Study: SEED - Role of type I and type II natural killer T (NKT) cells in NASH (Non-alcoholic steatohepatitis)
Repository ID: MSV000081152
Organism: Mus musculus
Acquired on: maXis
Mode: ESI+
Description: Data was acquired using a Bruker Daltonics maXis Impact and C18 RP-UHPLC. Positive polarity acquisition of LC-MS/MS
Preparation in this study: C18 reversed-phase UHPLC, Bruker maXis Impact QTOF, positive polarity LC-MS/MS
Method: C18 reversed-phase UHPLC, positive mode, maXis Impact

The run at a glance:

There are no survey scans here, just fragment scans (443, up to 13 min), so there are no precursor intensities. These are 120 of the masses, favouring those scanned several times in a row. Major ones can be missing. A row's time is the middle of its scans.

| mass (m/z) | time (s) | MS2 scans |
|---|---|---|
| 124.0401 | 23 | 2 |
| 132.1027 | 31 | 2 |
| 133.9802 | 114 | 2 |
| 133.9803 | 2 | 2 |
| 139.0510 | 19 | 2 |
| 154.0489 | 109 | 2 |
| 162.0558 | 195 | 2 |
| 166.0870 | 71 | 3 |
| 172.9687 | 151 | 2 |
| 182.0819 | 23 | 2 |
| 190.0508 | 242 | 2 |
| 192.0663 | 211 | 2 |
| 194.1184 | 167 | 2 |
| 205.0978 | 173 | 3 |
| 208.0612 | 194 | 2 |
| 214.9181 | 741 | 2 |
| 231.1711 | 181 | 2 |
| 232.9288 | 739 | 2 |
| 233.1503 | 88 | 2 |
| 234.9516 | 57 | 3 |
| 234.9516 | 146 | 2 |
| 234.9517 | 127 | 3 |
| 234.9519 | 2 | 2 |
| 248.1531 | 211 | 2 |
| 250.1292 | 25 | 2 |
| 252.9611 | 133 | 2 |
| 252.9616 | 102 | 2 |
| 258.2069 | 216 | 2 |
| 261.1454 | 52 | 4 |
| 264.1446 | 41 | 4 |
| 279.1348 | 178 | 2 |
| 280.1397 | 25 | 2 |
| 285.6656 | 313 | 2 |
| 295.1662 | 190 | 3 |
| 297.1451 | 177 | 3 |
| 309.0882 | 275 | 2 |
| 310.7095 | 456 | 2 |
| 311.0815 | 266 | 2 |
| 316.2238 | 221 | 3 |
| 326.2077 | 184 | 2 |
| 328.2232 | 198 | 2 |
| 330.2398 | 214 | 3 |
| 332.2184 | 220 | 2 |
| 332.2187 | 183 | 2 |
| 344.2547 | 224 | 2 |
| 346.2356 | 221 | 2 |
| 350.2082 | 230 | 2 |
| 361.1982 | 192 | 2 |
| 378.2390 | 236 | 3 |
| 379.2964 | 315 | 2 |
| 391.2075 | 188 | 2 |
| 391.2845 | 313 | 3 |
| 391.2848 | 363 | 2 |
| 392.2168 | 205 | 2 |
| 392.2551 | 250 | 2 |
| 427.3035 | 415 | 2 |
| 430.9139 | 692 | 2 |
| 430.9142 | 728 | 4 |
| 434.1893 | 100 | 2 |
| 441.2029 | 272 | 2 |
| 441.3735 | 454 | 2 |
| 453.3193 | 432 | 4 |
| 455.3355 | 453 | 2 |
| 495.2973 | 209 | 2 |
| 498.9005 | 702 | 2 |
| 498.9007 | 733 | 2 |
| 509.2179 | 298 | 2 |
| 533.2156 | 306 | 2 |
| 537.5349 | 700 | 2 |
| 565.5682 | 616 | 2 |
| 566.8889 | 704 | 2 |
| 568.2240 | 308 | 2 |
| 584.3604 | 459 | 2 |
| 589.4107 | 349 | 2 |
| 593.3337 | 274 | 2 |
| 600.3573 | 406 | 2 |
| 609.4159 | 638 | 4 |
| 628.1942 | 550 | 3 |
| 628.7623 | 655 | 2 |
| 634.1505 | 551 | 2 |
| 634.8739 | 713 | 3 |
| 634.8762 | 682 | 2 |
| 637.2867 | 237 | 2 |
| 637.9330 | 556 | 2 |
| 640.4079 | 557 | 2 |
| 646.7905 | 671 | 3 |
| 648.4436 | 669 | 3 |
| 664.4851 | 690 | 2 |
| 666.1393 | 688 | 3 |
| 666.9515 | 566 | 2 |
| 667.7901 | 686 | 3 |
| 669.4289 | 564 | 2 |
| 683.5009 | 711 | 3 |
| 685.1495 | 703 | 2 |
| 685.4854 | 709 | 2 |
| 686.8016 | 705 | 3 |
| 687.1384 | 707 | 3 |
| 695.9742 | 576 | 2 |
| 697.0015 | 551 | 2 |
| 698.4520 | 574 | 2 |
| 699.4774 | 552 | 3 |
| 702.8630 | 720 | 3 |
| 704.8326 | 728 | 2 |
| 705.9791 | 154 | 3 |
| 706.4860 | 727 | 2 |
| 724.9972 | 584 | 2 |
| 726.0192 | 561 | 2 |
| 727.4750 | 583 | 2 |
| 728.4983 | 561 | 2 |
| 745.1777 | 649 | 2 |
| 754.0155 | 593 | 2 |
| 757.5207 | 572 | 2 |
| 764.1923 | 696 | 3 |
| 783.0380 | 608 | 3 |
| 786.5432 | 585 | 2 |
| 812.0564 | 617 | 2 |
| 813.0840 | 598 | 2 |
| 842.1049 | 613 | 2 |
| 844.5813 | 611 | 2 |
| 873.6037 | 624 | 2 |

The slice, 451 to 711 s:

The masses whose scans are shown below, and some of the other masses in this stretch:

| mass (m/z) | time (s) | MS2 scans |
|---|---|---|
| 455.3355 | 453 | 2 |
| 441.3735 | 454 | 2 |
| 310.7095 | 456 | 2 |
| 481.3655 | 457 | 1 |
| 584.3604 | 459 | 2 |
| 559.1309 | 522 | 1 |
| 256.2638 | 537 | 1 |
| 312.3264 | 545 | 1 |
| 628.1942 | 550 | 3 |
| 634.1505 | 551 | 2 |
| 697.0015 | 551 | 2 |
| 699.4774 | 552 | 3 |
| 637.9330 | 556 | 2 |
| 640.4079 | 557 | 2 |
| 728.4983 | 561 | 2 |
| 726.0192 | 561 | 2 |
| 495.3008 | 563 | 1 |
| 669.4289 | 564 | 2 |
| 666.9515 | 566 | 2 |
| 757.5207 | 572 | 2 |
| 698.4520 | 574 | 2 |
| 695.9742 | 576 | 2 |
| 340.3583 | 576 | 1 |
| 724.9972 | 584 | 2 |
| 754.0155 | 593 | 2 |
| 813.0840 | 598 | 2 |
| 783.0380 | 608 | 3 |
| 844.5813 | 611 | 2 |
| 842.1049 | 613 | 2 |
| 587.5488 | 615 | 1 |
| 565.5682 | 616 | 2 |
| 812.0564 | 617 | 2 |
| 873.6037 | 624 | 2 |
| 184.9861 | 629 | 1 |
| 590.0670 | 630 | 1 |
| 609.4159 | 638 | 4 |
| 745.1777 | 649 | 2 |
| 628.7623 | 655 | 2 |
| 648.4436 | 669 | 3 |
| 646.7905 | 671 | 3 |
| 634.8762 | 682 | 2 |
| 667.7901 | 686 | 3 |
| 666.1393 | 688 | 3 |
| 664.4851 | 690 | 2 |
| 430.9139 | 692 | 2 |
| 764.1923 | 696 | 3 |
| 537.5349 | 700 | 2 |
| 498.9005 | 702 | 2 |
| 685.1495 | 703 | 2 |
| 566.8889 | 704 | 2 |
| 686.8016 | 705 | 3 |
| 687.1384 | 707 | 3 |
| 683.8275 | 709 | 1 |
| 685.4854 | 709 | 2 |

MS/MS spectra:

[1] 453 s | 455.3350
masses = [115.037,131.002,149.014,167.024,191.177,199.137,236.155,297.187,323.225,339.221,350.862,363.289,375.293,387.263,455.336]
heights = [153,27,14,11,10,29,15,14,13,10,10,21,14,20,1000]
Likely formula C24H48O6 ([M+Na]+, ion C24H48NaO6+). A better scan would help confirm this.
Assigned peaks:
- 115.037 C3H8NaO3+
- 363.289 C21H40NaO3+ (loss of C3H8O3)
- 455.336 C24H48NaO6+ precursor

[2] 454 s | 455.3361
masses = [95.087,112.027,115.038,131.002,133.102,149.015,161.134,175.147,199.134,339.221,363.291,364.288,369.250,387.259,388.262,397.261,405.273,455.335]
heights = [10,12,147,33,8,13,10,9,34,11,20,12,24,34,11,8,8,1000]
Likely formula C24H48O6 ([M+Na]+, ion C24H48NaO6+).
Assigned peaks:
- 95.087 C7H11+
- 115.038 C3H8NaO3+
- 133.102 C10H13+
- 161.134 C12H17+
- 199.134 C11H19O3+
- 397.261 C20H38NaO6+ (loss of C4H10)
- 455.335 C24H48NaO6+ precursor

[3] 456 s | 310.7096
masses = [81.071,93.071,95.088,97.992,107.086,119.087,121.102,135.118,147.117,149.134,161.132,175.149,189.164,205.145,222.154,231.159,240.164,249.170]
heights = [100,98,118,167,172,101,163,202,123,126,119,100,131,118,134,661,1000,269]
Small ions: 107.086 C8H11+, 93.071 C7H9+, 81.071 C6H9+. No confident formula. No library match.

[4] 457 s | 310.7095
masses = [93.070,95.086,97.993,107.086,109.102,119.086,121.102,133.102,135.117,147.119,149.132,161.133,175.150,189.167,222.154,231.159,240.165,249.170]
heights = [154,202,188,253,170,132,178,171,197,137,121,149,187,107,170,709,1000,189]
Small ions: 109.102 C8H13+, 107.086 C8H11+, 95.086 C7H11+, 93.070 C7H9+. No confident formula. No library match.

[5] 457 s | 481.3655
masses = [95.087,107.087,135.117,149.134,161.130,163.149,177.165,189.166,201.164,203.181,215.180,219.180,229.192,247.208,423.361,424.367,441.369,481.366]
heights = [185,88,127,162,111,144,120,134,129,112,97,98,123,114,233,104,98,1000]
Likely formula C30H50O3 ([M+Na]+, ion C30H50NaO3+).
Assigned peaks:
- 95.087 C7H11+
- 107.087 C8H11+
- 135.117 C10H15+
- 149.134 C11H17+
- 163.149 C12H19+
- 177.165 C13H21+
- 189.166 C14H21+
- 203.181 C15H23+
- 247.208 C17H27O+
- 423.361 C28H48NaO+ (loss of C2H2O2)
- 424.367 C28H49NaO+•
- 481.366 C30H50NaO3+ precursor

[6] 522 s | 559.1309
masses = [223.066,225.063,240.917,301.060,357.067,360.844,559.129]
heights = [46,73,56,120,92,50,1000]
Likely siloxane background ion. A better scan would help confirm this.

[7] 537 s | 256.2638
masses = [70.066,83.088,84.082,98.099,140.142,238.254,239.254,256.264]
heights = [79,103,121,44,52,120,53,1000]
Likely formula C16H33NO ([M+H]+, ion C16H34NO+).
Assigned peaks:
- 70.066 C4H8N+
- 84.082 C5H10N+
- 238.254 C16H32N+ (loss of H2O)
- 256.264 C16H34NO+ precursor

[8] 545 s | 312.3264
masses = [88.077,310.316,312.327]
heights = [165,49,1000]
Likely formula C20H41NO ([M+H]+, ion C20H42NO+).
Assigned peaks:
- 88.077 C4H10NO+
- 312.327 C20H42NO+ precursor
Possible structures for C20H41NO [M+H]+ (probability):
- 4-hexadecylmorpholine, CCCCCCCCCCCCCCCCN1CCOCC1, p=20%
- something else, p=80%

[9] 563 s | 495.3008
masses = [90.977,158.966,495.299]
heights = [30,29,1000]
Composition C29H45NaO3P+; not identified further. Another ion of the same compound would help confirm this.

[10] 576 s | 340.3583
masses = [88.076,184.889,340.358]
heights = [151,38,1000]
Best ion formula, uncertain: C22H46NO+.
Assigned peaks:
- 88.076 C4H10NO+
- 340.358 C22H46NO+ precursor

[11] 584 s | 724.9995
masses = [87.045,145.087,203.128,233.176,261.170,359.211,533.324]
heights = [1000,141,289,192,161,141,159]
Small ions: 145.087 C7H13O3+, 87.045 C4H7O2+. No confident formula. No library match.

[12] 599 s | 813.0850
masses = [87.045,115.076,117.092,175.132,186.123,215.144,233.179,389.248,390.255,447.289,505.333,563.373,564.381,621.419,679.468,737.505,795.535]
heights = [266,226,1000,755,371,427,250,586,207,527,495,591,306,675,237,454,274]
Small ions: 115.076 C6H11O2+, 87.045 C4H7O2+. No confident formula. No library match.

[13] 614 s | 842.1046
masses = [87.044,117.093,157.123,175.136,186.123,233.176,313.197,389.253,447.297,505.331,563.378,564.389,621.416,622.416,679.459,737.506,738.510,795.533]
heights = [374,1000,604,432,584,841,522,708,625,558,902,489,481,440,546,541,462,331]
Small ions: 117.093 C6H13O2+, 87.044 C4H7O2+. No confident formula. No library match.

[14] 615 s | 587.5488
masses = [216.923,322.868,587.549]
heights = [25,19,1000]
Composition C36H72N2NaO2+; not identified further. Another ion of the same compound would help confirm this.

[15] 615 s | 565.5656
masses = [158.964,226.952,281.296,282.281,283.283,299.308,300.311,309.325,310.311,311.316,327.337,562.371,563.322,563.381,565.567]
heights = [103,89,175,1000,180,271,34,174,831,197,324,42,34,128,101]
[M+H]+ of C36H72N2O2; probably N-[2-(hexadecanoylamino)ethyl]octadecanamide, CCCCCCCCCCCCCCCCCC(=O)NCCNC(=O)CCCCCCCCCCCCCCC or a near isomer.
Assigned peaks:
- 281.296 C18H37N2+
- 282.281 C18H36NO+
- 299.308 C18H39N2O+
- 310.311 C20H40NO+
- 327.337 C20H43N2O+
- 565.567 C36H73N2O2+ precursor

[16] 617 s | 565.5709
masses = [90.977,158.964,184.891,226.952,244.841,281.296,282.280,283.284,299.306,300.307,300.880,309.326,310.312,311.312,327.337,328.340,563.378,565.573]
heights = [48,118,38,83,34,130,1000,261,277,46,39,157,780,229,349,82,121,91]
Best ion formula, uncertain: C36H73N2O2+. The call may need more than this one scan.
Assigned peaks:
- 281.296 C18H37N2+
- 282.280 C18H36NO+
- 299.306 C18H39N2O+
- 310.312 C20H40NO+
- 565.573 C36H73N2O2+ precursor
Possible structures for C36H72N2O2 [M+H]+ (probability):
- N-[2-(hexadecanoylamino)ethyl]octadecanamide, CCCCCCCCCCCCCCCCCC(=O)NCCNC(=O)CCCCCCCCCCCCCCC, p=7%
- CCCCCCCCCCCCCCCC(=O)NCCN(CC)C(=O)CCCCCCCCCCCCCCC (in silico), p=3%
- something else, p=90%

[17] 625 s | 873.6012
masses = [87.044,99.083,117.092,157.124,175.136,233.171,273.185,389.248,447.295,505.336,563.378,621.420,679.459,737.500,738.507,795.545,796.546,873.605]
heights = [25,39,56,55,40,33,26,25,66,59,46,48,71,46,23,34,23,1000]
Small ions: 157.124 C9H17O2+, 117.092 C6H13O2+, 87.044 C4H7O2+. No confident formula. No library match.

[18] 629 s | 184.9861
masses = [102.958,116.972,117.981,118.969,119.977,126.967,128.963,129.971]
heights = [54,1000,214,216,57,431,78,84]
Likely inorganic or metal-containing ion.

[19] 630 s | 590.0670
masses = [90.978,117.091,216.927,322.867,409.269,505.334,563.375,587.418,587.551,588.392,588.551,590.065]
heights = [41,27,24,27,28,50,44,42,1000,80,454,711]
Likely inorganic or metal-containing ion. A better scan would help confirm this.

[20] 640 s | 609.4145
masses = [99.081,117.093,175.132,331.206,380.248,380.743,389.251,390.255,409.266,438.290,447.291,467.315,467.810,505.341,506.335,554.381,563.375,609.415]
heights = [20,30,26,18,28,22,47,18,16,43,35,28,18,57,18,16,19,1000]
Mass differences fit C2H6O to 563.375. No confident formula. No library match.

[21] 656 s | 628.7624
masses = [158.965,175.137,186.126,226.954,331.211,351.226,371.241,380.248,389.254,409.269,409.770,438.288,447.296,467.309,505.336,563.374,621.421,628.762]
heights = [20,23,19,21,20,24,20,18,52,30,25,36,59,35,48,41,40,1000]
Likely inorganic or metal-containing ion. A better scan would help confirm this.

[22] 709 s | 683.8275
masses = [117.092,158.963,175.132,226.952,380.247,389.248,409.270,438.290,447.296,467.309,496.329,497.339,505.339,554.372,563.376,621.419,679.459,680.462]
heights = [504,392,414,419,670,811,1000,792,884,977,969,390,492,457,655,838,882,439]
No confident formula. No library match.

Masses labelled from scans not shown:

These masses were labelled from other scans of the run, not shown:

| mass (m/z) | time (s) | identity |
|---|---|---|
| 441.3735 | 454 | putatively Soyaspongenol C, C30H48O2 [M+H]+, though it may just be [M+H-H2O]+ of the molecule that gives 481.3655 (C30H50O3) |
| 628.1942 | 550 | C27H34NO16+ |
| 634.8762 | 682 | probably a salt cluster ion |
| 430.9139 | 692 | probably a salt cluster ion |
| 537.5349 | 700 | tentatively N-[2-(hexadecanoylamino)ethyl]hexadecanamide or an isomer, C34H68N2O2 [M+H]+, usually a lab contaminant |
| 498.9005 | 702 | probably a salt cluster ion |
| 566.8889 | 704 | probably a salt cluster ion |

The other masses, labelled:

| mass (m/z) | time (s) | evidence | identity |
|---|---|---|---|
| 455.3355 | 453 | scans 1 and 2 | probably C24H48O6 [M+Na]+ |
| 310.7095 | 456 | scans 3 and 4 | not assigned |
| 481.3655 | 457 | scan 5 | probably C30H50O3 [M+Na]+ |
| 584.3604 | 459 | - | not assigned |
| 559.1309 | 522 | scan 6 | probably a siloxane background ion |
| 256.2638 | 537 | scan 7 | probably C16H33NO [M+H]+ |
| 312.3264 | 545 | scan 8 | probably C20H41NO [M+H]+ |
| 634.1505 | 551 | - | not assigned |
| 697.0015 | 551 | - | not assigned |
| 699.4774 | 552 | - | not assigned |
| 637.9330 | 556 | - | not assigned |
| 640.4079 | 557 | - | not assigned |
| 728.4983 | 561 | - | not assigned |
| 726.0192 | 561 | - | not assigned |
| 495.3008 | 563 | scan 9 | probably C29H45NaO3P+ |
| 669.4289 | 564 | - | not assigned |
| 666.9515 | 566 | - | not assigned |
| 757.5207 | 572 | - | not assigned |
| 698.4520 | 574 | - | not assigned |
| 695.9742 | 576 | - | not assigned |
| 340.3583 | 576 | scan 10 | tentatively C22H46NO+ |
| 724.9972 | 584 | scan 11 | not assigned |
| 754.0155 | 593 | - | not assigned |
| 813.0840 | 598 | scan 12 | not assigned |
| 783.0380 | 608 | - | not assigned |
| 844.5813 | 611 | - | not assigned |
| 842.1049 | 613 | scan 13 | not assigned |
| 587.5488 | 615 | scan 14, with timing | probably [M+Na]+ of the molecule that gives 565.5682 (likely N-[2-(hexadecanoylamino)ethyl]octadecanamide or an isomer), usually a lab contaminant |
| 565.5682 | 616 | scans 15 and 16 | likely N-[2-(hexadecanoylamino)ethyl]octadecanamide or an isomer, C36H72N2O2 [M+H]+, usually a lab contaminant |
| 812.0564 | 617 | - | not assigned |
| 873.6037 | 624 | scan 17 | not assigned |
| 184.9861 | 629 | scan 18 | probably an inorganic or metal-containing ion |
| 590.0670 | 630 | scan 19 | probably an inorganic or metal-containing ion |
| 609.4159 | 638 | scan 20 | not assigned |
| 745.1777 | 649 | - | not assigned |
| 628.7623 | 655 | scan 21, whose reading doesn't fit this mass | not assigned |
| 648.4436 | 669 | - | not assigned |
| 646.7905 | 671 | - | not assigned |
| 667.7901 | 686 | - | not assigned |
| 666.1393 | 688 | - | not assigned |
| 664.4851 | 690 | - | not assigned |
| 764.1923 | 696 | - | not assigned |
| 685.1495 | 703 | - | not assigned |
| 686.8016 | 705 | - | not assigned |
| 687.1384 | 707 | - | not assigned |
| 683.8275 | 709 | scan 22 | not assigned |
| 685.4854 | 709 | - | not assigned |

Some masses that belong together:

- At 616 s, 2 masses probably come from one molecule, likely N-[2-(hexadecanoylamino)ethyl]octadecanamide or an isomer (C36H72N2O2), usually a lab contaminant: 565.5682 [M+H]+ and 587.5488 [M+Na]+.